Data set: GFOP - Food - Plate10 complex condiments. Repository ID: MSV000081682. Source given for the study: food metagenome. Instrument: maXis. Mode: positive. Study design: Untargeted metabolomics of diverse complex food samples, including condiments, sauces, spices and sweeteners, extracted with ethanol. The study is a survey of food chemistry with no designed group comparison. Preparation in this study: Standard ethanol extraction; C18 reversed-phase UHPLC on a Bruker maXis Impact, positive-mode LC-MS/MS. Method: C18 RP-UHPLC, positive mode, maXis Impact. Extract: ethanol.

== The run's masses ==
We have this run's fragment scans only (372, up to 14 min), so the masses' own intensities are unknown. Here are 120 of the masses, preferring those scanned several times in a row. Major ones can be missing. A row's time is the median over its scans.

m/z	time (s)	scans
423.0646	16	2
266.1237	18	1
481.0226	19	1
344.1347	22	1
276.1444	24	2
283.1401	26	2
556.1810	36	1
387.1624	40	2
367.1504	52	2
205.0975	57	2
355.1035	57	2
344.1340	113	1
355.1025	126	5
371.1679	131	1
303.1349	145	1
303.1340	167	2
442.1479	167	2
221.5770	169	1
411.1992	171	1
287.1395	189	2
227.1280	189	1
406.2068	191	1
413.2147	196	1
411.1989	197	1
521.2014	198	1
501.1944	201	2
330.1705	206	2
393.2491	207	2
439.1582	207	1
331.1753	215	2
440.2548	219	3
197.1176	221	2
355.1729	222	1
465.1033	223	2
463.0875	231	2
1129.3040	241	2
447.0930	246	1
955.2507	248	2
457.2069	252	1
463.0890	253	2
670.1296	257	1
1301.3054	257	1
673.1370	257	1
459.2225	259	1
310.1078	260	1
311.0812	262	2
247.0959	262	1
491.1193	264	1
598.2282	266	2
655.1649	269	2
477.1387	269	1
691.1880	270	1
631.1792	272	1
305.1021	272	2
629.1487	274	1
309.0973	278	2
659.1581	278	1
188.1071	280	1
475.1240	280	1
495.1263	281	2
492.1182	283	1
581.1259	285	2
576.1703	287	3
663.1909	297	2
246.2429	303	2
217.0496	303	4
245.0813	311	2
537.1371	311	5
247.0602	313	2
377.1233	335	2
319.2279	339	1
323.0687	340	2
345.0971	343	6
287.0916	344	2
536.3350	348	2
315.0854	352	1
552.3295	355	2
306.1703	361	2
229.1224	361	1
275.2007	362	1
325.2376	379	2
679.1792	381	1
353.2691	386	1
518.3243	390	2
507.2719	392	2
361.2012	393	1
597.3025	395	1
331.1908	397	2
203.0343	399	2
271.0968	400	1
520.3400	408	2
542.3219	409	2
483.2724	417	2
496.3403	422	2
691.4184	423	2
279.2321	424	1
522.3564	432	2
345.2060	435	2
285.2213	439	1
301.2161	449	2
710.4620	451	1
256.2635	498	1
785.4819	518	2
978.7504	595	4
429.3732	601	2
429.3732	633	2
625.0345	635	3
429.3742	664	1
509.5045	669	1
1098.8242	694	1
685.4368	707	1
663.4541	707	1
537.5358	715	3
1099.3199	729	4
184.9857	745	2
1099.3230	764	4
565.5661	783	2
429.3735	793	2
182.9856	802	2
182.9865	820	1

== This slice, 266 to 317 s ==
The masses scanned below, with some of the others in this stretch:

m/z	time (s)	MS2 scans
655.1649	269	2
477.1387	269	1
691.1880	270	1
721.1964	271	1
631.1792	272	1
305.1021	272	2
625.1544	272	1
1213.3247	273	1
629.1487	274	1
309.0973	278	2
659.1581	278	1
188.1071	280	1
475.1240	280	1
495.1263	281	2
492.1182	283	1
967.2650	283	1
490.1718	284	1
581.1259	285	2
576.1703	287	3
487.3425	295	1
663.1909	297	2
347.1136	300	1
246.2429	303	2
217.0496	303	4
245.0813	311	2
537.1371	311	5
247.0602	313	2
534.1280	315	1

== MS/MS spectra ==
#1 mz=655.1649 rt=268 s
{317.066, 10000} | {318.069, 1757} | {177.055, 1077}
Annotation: Ion formula C32H31O15+; adduct and structure open. Likely class: Flavonoids.
Annotated peaks:
- 317.066 C16H13O7+
- 177.055 C10H9O3+

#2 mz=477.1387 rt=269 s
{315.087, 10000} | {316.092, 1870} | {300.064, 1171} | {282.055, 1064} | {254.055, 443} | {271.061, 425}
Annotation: linaroside, COc1ccc(-c2cc(=O)c3c(O)c(OC)c(OC4OC(CO)C(O)C(O)C4O)cc3o2)cc1 or a close isomer (C23H24O11, [M+H]+). Likely class: Flavonoids.
Annotated peaks:
- 315.087 C17H15O6+
- 300.064 C16H12O6+•
- 271.061 C15H11O5+

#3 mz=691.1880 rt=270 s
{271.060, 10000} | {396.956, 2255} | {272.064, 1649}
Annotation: Tentative composition C32H35O17+.
Annotated peaks:
- 271.060 C15H11O5+

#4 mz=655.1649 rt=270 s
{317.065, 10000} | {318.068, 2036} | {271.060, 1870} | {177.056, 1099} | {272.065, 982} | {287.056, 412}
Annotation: Ion C32H31O15+, likely [M+H]+ of C32H30O15; structure open. Likely class: Flavonoids.
Annotated peaks:
- 317.065 C16H13O7+
- 287.056 C15H11O6+
- 271.060 C15H11O5+
- 177.056 C10H9O3+

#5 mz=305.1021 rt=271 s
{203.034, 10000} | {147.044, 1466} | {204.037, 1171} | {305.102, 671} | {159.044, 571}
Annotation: Putatively Oxypeucedanin (C16H16O6, [M+H]+): CC(C)(O)C(O)COc1c2ccoc2cc2oc(=O)ccc12. Belongs to Phenylpropanoids and polyketides > Coumarins and derivatives.
Annotated peaks:
- 305.102 C16H17O6+ precursor
- 203.034 C11H7O4+ (piece *Oc1c2ccoc2cc2oc(=O)ccc12)
- 159.044 C10H7O2+
- 147.044 C9H7O2+

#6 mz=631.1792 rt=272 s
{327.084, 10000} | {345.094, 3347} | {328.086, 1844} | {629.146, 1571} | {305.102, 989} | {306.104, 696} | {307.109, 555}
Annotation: Comes out with scan 5, and the two masses fit one molecule, C16H16O6, as [M+H]+ there and [2M+Na]+ here. The ion is then C32H32NaO12+.
Annotated peaks:
- 345.094 C16H18NaO7+
- 327.084 C16H16NaO6+
- 307.109 C21H16NaO+
- 305.102 C16H17O6+

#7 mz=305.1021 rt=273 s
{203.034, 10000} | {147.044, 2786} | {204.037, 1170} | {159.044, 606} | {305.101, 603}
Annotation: Neutral formula C16H16O6 ([M+H]+); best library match Oxypeucedanin, SMILES CC(C)(O)C(O)COc1c2ccoc2cc2oc(=O)ccc12. (Coumarins and derivatives).
Annotated peaks:
- 305.101 C16H17O6+ precursor
- 203.034 C11H7O4+ (piece *Oc1c2ccoc2cc2oc(=O)ccc12)
- 159.044 C10H7O2+
- 147.044 C9H7O2+

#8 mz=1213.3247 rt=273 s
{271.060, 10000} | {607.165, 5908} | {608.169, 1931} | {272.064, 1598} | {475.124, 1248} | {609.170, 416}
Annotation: Ion formula C56H61O30+; adduct and structure open.
Annotated peaks:
- 475.124 C23H23O11+
- 271.060 C15H11O5+

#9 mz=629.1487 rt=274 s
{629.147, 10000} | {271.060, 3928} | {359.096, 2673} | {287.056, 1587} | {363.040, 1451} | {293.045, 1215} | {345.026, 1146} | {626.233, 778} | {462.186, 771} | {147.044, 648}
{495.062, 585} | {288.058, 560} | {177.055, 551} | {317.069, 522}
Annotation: [M+Na]+ of C28H30O15; a weak lead is 6''-Acetylapiin, CC(=O)OCC1OC(Oc2cc(O)c3c(=O)cc(-c4ccc(O)cc4)oc3c2)C(OC2OCC(O)(CO)C2O)C(O)C1O or something close to it.
Annotated peaks:
- 629.147 C28H30NaO15+ precursor
- 363.040 C9H15O15+
- 359.096 C13H20NaO10+
- 345.026 C16H9O9+
- 293.045 C17H9O5+
- 287.056 C15H11O6+
- 271.060 C15H11O5+
- 177.055 C10H9O3+
- 147.044 C9H7O2+
Structure candidates for C28H30O15 [M+Na]+, most likely first:
- 0.36 6''-Acetylapiin, CC(=O)OCC1OC(Oc2cc(O)c3c(=O)cc(-c4ccc(O)cc4)oc3c2)C(OC2OCC(O)(CO)C2O)C(O)C1O
- 0.11 CC(=O)OC1C(Oc2cc(O)c3c(=O)cc(-c4ccc(O)cc4)oc3c2)OC(COC2OCC(O)(CO)C2O)C(O)C1O
- 0.53 none of these

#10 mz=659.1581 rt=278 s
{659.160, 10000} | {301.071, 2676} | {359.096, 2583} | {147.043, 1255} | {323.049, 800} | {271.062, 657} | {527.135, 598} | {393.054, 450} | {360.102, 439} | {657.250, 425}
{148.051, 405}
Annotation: Ion C29H32NaO16+, likely [M+Na]+ of C29H32O16; structure open.
Annotated peaks:
- 659.160 C29H32NaO16+ precursor
- 301.071 C16H13O6+
- 148.051 C9H8O2+•
Structure candidates for C29H32O16 [M+Na]+, most likely first:
- 0.13 COc1cc(-c2cc(=O)c3c(O)cc(OC4OC(COC(C)=O)C(O)C(O)C4OC4OCC(O)(CO)C4O)cc3o2)ccc1O
- 0.04 COc1ccc(-c2cc(=O)c3c(O)cc(OC4OC(COC(C)=O)C(O)C(O)C4OC4OCC(O)(CO)C4O)cc3o2)cc1O
- 0.83 none of these

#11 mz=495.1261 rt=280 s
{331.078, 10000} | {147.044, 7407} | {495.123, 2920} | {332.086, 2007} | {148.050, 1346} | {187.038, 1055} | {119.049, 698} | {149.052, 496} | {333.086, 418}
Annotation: Ion formula C24H24NaO10+; adduct and structure open. Likely class: Cinnamic acids and derivatives.
Annotated peaks:
- 495.123 C24H24NaO10+ precursor
- 332.086 C15H17NaO7+•
- 331.078 C15H16NaO7+
- 187.038 C11H7O3+
- 147.044 C9H7O2+
- 119.049 C8H7O+

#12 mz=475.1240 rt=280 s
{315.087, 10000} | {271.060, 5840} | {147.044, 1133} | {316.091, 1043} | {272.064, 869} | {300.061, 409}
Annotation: Ion formula C23H23O11+; adduct and structure open.
Annotated peaks:
- 315.087 C17H15O6+
- 271.060 C15H11O5+
- 147.044 C9H7O2+

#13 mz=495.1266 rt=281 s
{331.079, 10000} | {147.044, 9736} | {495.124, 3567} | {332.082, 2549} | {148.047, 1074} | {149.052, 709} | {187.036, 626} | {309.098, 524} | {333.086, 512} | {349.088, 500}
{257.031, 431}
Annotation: Ion formula C24H24NaO10+; adduct and structure open. Likely class: Cinnamic acids and derivatives.
Annotated peaks:
- 495.124 C24H24NaO10+ precursor
- 331.079 C15H16NaO7+
- 309.098 C15H17O7+
- 187.036 C9H8NaO3+
- 147.044 C9H7O2+

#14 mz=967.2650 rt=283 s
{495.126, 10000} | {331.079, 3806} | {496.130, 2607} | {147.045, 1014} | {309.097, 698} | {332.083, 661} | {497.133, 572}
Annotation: Ion C48H48NaO20+, likely [2M+Na]+ of C24H24O10; structure open. Another ion of the same compound would help confirm this.
Annotated peaks:
- 495.126 C24H24NaO10+
- 331.079 C15H16NaO7+
- 309.097 C15H17O7+
- 147.045 C9H7O2+

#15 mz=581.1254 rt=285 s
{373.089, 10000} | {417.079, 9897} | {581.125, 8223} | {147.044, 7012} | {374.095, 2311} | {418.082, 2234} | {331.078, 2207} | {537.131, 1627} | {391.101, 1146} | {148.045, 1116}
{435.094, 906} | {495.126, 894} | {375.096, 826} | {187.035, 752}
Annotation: Ion C27H26NaO13+, likely [M+Na]+ of C27H26O13; structure open.
Annotated peaks:
- 581.125 C27H26NaO13+ precursor
- 495.126 C24H24NaO10+
- 435.094 C20H19O11+
- 417.079 C18H18NaO10+
- 373.089 C17H18NaO8+
- 331.078 C15H16NaO7+
- 147.044 C9H7O2+
Structure candidates for C27H26O13 [M+Na]+, most likely first:
- 0.09 O=C(O)CC(=O)OCC1OC(OC(=O)C=Cc2ccc(O)cc2)C(O)C(OC(=O)C=Cc2ccc(O)cc2)C1O (in silico)
- 0.06 O=C(O)CC(=O)OCC1OC(OC(=O)C=Cc2ccc(O)cc2)C(OC(=O)C=Cc2ccc(O)cc2)C(O)C1O (in silico)
- 0.03 O=C(O)CC(=O)OCC1OC(OC(=O)C=Cc2ccc(O)cc2)C(O)C(O)C1OC(=O)C=Cc1ccc(O)cc1 (in silico)
- 0.82 none of these

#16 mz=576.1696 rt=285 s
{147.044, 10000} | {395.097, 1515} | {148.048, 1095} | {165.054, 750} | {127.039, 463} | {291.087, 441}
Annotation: Elutes with scan 15, and the two masses fit one molecule, C27H26O13, as [M+Na]+ there and [M+NH4]+ here. That would make the ion C27H30NO13+.
Annotated peaks:
- 395.097 C18H19O10+
- 291.087 C15H15O6+
- 165.054 C9H9O3+
- 147.044 C9H7O2+
- 127.039 C6H7O3+
Structure candidates for C27H26O13 [M+NH4]+, most likely first:
- 0.13 O=C(O)CC(=O)OCC1OC(OC(=O)C=Cc2ccc(O)cc2)C(O)C(OC(=O)C=Cc2ccc(O)cc2)C1O (in silico)
- 0.04 O=C(O)CC(=O)OCC1OC(OC(=O)C=Cc2ccc(O)cc2)C(OC(=O)C=Cc2ccc(O)cc2)C(O)C1O (in silico)
- 0.83 none of these

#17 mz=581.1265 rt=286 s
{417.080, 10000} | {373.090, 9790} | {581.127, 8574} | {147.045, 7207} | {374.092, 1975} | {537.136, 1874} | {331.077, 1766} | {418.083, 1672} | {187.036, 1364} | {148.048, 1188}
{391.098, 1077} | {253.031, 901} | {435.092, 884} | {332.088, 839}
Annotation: Ion C27H26NaO13+, likely [M+Na]+ of C27H26O13; structure open.
Annotated peaks:
- 581.127 C27H26NaO13+ precursor
- 537.136 C26H26NaO11+
- 435.092 C20H19O11+
- 417.080 C18H18NaO10+
- 391.098 C26H15O4+
- 373.090 C17H18NaO8+
- 253.031 C9H10NaO7+
- 187.036 C9H8NaO3+
- 147.045 C9H7O2+
Structure candidates for C27H26O13 [M+Na]+, most likely first:
- 0.09 O=C(O)CC(=O)OCC1OC(OC(=O)C=Cc2ccc(O)cc2)C(O)C(OC(=O)C=Cc2ccc(O)cc2)C1O (in silico)
- 0.06 O=C(O)CC(=O)OCC1OC(OC(=O)C=Cc2ccc(O)cc2)C(OC(=O)C=Cc2ccc(O)cc2)C(O)C1O (in silico)
- 0.03 O=C(O)CC(=O)OCC1OC(OC(=O)C=Cc2ccc(O)cc2)C(O)C(O)C1OC(=O)C=Cc1ccc(O)cc1 (in silico)
- 0.82 none of these

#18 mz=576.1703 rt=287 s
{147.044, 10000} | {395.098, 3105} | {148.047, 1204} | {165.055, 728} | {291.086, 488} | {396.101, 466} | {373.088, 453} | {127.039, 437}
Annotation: Elutes with scan 15, and the two masses fit one molecule, C27H26O13, as [M+Na]+ there and [M+NH4]+ here. That would make the ion C27H30NO13+.
Annotated peaks:
- 395.098 C18H19O10+
- 291.086 C15H15O6+
- 165.055 C9H9O3+
- 147.044 C9H7O2+
- 127.039 C6H7O3+
Structure candidates for C27H26O13 [M+NH4]+, most likely first:
- 0.13 O=C(O)CC(=O)OCC1OC(OC(=O)C=Cc2ccc(O)cc2)C(O)C(OC(=O)C=Cc2ccc(O)cc2)C1O (in silico)
- 0.04 O=C(O)CC(=O)OCC1OC(OC(=O)C=Cc2ccc(O)cc2)C(OC(=O)C=Cc2ccc(O)cc2)C(O)C1O (in silico)
- 0.83 none of these

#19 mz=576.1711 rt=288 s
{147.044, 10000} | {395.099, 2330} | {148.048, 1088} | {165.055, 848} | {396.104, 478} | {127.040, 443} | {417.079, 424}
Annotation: Appears at about the same time as scan 15, and together they fit one molecule, C27H26O13, as [M+Na]+ there and [M+NH4]+ here. So this ion is probably C27H30NO13+.
Annotated peaks:
- 395.099 C18H19O10+
- 165.055 C9H9O3+
- 147.044 C9H7O2+
- 127.040 C6H7O3+
Structure candidates for C27H26O13 [M+NH4]+, most likely first:
- 0.13 O=C(O)CC(=O)OCC1OC(OC(=O)C=Cc2ccc(O)cc2)C(O)C(OC(=O)C=Cc2ccc(O)cc2)C1O (in silico)
- 0.04 O=C(O)CC(=O)OCC1OC(OC(=O)C=Cc2ccc(O)cc2)C(OC(=O)C=Cc2ccc(O)cc2)C(O)C1O (in silico)
- 0.83 none of these

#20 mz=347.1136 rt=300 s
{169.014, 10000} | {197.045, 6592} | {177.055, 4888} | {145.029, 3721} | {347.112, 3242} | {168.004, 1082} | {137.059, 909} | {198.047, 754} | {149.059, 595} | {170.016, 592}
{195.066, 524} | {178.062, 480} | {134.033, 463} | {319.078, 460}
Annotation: Ion C18H19O7+, likely [M+H]+ of C18H18O7; structure open. Likely class: Flavonoids.
Annotated peaks:
- 347.112 C18H19O7+ precursor
- 197.045 C9H9O5+
- 195.066 C10H11O4+
- 177.055 C10H9O3+
- 169.014 C7H5O5+
- 149.059 C9H9O2+
- 145.029 C9H5O2+
- 137.059 C8H9O2+

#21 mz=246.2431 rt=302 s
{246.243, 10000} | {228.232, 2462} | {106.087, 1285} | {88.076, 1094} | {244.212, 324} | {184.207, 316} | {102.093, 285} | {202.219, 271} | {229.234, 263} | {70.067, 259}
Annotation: Ion formula C14H32NO2+; adduct and structure open. Likely class: Fatty Acyls.
Annotated peaks:
- 246.243 C14H32NO2+ precursor
- 228.232 C14H30NO+
- 184.207 C12H26N+

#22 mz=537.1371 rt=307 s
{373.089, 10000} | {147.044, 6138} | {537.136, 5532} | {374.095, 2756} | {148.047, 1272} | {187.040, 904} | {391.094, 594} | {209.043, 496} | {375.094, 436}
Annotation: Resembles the [M+Na]+ spectrum of [(4E)-7-acetyloxy-6-hydroxy-2-methyl-10-oxo-2,3,6,7,8,9-hexahydrooxecin-3-yl] (E)-but-2-enoate (O=C(C=Cc1ccc(O)cc1)OCC1OC(OC(=O)C=Cc2ccc(O)cc2)C(O)C(O)C1O, m/z 495.1262); the precursor differs by +C2H2O. Ion C26H26NaO11+, neutral C26H26O11. The link is tentative.
Annotated peaks:
- 537.136 C26H26NaO11+ precursor
- 373.089 C17H18NaO8+
- 187.040 C11H7O3+
- 147.044 C9H7O2+

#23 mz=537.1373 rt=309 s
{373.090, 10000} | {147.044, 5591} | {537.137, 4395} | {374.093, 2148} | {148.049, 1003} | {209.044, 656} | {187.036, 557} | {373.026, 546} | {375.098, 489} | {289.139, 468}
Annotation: Level 3: related to the [M+Na]+ ion of 2-({6-O-[(2E)-3-(4-Hydroxyphenyl)-2-propenoyl]-beta-D-glucopyranosyl}oxy)-3-phenylacrylic acid, O=C(C=Cc1ccc(O)cc1)OCC1OC(OC(=Cc2ccccc2)C(=O)O)C(O)C(O)C1O, with +C2H2O (+42.0106 Da). Ion C26H26NaO11+, neutral C26H26O11. The scaffold is a hypothesis.
Annotated peaks:
- 537.137 C26H26NaO11+ precursor
- 373.090 C17H18NaO8+
- 187.036 C9H8NaO3+
- 147.044 C9H7O2+

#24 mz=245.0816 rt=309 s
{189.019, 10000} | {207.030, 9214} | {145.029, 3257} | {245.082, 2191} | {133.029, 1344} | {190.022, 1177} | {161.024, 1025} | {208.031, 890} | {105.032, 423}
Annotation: Ion C14H13O4+, likely [M+H]+ of C14H12O4; structure open. Likely class: Coumarins and derivatives.
Annotated peaks:
- 245.082 C14H13O4+ precursor
- 161.024 C9H5O3+
- 145.029 C9H5O2+
- 133.029 C8H5O2+
Structure candidates for C14H12O4 [M+H]+, most likely first:
- 0.11 2,2-dimethyl-3H-pyrano[2,3-f]chromene-4,8-dione, CC1(C)CC(=O)c2ccc3oc(=O)ccc3c2O1
- 0.05 Graveolone, CC1(C)CC(=O)c2cc3ccc(=O)oc3cc2O1
- 0.05 CC1(C)CC(=O)c2c(ccc3ccc(=O)oc23)O1 (in silico)
- 0.79 none of these

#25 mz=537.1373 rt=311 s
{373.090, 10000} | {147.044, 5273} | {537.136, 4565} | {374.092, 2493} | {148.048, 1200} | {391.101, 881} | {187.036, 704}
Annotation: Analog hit: 2-({6-O-[(2E)-3-(4-Hydroxyphenyl)-2-propenoyl]-beta-D-glucopyranosyl}oxy)-3-phenylacrylic acid | O=C(C=Cc1ccc(O)cc1)OCC1OC(OC(=Cc2ccccc2)C(=O)O)C(O)C(O)C1O | [M+Na]+ | delta +42.0106 | +C2H2O. That gives C26H26O11 ([M+Na]+). The formula is firmer than the structure.
Annotated peaks:
- 537.136 C26H26NaO11+ precursor
- 373.090 C17H18NaO8+
- 187.036 C9H8NaO3+
- 147.044 C9H7O2+

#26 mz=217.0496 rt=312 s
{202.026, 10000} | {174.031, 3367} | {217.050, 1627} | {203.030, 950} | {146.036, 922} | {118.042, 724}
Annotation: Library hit: Bergapten; C12H8O4; [M+H]+; COc1c2ccoc2cc2oc(=O)ccc12. The isomer Isobergaptene (COc1cc2occc2c2oc(=O)ccc12) fits about as well. Belongs to Phenylpropanoids and polyketides > Coumarins and derivatives.
Annotated peaks:
- 217.050 C12H9O4+ precursor
- 202.026 C11H6O4+•
- 174.031 C10H6O3+•

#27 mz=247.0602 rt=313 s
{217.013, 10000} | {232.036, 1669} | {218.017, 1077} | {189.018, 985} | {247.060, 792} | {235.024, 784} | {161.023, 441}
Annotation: Level 2: Isopimpinellin | C13H10O5 | [M+H]+ | O=c1ccc2c(OC)c3ccoc3c(OC)c2o1. Class: Phenylpropanoids and polyketides > Coumarins and derivatives.
Annotated peaks:
- 247.060 C13H11O5+ precursor
- 232.036 C12H8O5+•
- 161.023 C9H5O3+

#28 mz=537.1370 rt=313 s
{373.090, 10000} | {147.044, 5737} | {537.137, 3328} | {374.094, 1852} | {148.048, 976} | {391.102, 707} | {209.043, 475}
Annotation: Level 3: related to the [M+Na]+ ion of 2-({6-O-[(2E)-3-(4-Hydroxyphenyl)-2-propenoyl]-beta-D-glucopyranosyl}oxy)-3-phenylacrylic acid, O=C(C=Cc1ccc(O)cc1)OCC1OC(OC(=Cc2ccccc2)C(=O)O)C(O)C(O)C1O, with +C2H2O (+42.0106 Da). Ion C26H26NaO11+, neutral C26H26O11. Treat the relationship as a lead only.
Annotated peaks:
- 537.137 C26H26NaO11+ precursor
- 391.102 C19H19O9+
- 373.090 C17H18NaO8+
- 147.044 C9H7O2+

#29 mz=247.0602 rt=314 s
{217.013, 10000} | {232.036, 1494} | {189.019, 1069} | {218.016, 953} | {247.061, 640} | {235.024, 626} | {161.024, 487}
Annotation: [M+H]+, C13H10O5, COc1c2ccoc2c(OC)c2oc(=O)ccc12, Isopimpinellin [level 2]. Belongs to Coumarins and derivatives.
Annotated peaks:
- 247.061 C13H11O5+ precursor
- 232.036 C12H8O5+•
- 161.024 C9H5O3+

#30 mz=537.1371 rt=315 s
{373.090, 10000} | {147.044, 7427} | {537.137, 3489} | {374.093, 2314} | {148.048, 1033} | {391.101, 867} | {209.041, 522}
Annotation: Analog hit: 2-({6-O-[(2E)-3-(4-Hydroxyphenyl)-2-propenoyl]-beta-D-glucopyranosyl}oxy)-3-phenylacrylic acid | O=C(C=Cc1ccc(O)cc1)OCC1OC(OC(=Cc2ccccc2)C(=O)O)C(O)C(O)C1O | [M+Na]+ | delta +42.0106 | +C2H2O. Ion C26H26NaO11+, neutral C26H26O11. Treat the relationship as a lead only.
Annotated peaks:
- 537.137 C26H26NaO11+ precursor
- 391.101 C17H20NaO9+
- 373.090 C17H18NaO8+
- 147.044 C9H7O2+

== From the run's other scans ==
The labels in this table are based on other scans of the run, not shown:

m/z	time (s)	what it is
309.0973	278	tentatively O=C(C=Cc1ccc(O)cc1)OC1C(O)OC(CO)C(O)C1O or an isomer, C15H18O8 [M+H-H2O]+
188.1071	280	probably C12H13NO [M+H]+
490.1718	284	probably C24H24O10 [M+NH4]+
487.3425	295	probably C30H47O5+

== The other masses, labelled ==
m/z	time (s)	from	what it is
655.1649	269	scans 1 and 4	probably C32H30O15 [M+H]+
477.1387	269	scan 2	linaroside or an isomer, C23H24O11 [M+H]+
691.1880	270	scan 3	tentatively C32H35O17+
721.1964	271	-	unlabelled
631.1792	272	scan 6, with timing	probably [2M+Na]+ of the molecule that gives 305.1021 (putatively Oxypeucedanin)
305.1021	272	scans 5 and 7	putatively Oxypeucedanin, C16H16O6 [M+H]+
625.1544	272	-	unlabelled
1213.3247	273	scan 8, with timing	probably [2M+H]+ of the molecule that gives 629.1487 (tentatively 6''-Acetylapiin or an isomer)
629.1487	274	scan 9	tentatively 6''-Acetylapiin or an isomer, C28H30O15 [M+Na]+
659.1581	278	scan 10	probably C29H32O16 [M+Na]+
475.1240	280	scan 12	C23H23O11+
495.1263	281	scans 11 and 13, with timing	probably [M+Na]+ of the molecule that gives 490.1718 (C24H24O10)
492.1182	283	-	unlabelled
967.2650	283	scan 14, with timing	probably [2M+Na]+ of the molecule that gives 490.1718 (C24H24O10)
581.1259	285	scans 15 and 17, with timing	probably [M+Na]+ of the molecule that gives 576.1703 (C27H26O13)
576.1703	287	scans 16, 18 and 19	probably C27H26O13 [M+NH4]+
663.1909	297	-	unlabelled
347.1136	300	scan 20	probably C18H18O7 [M+H]+
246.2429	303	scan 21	C14H32NO2+
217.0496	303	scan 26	putatively Bergapten or an isomer, C12H8O4 [M+H]+
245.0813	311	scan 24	probably C14H12O4 [M+H]+
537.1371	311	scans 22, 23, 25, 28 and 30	probably C26H26O11 [M+Na]+
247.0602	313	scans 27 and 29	putatively Isopimpinellin, C13H10O5 [M+H]+
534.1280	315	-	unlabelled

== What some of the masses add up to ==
- At 272 s, 2 masses probably come from one molecule, putatively Oxypeucedanin (C16H16O6): 305.1021 [M+H]+ and 631.1792 [2M+Na]+.
- At 274 s, 2 masses probably come from one molecule, tentatively 6''-Acetylapiin or an isomer (C28H30O15): 629.1487 [M+Na]+ and 1213.3247 [2M+H]+.
- At 284 s, 3 masses probably come from one molecule, C24H24O10: 490.1718 [M+NH4]+, 495.1263 [M+Na]+ and 967.2650 [2M+Na]+.
- At 287 s, 2 masses probably come from one molecule, C27H26O13: 576.1703 [M+NH4]+ and 581.1259 [M+Na]+.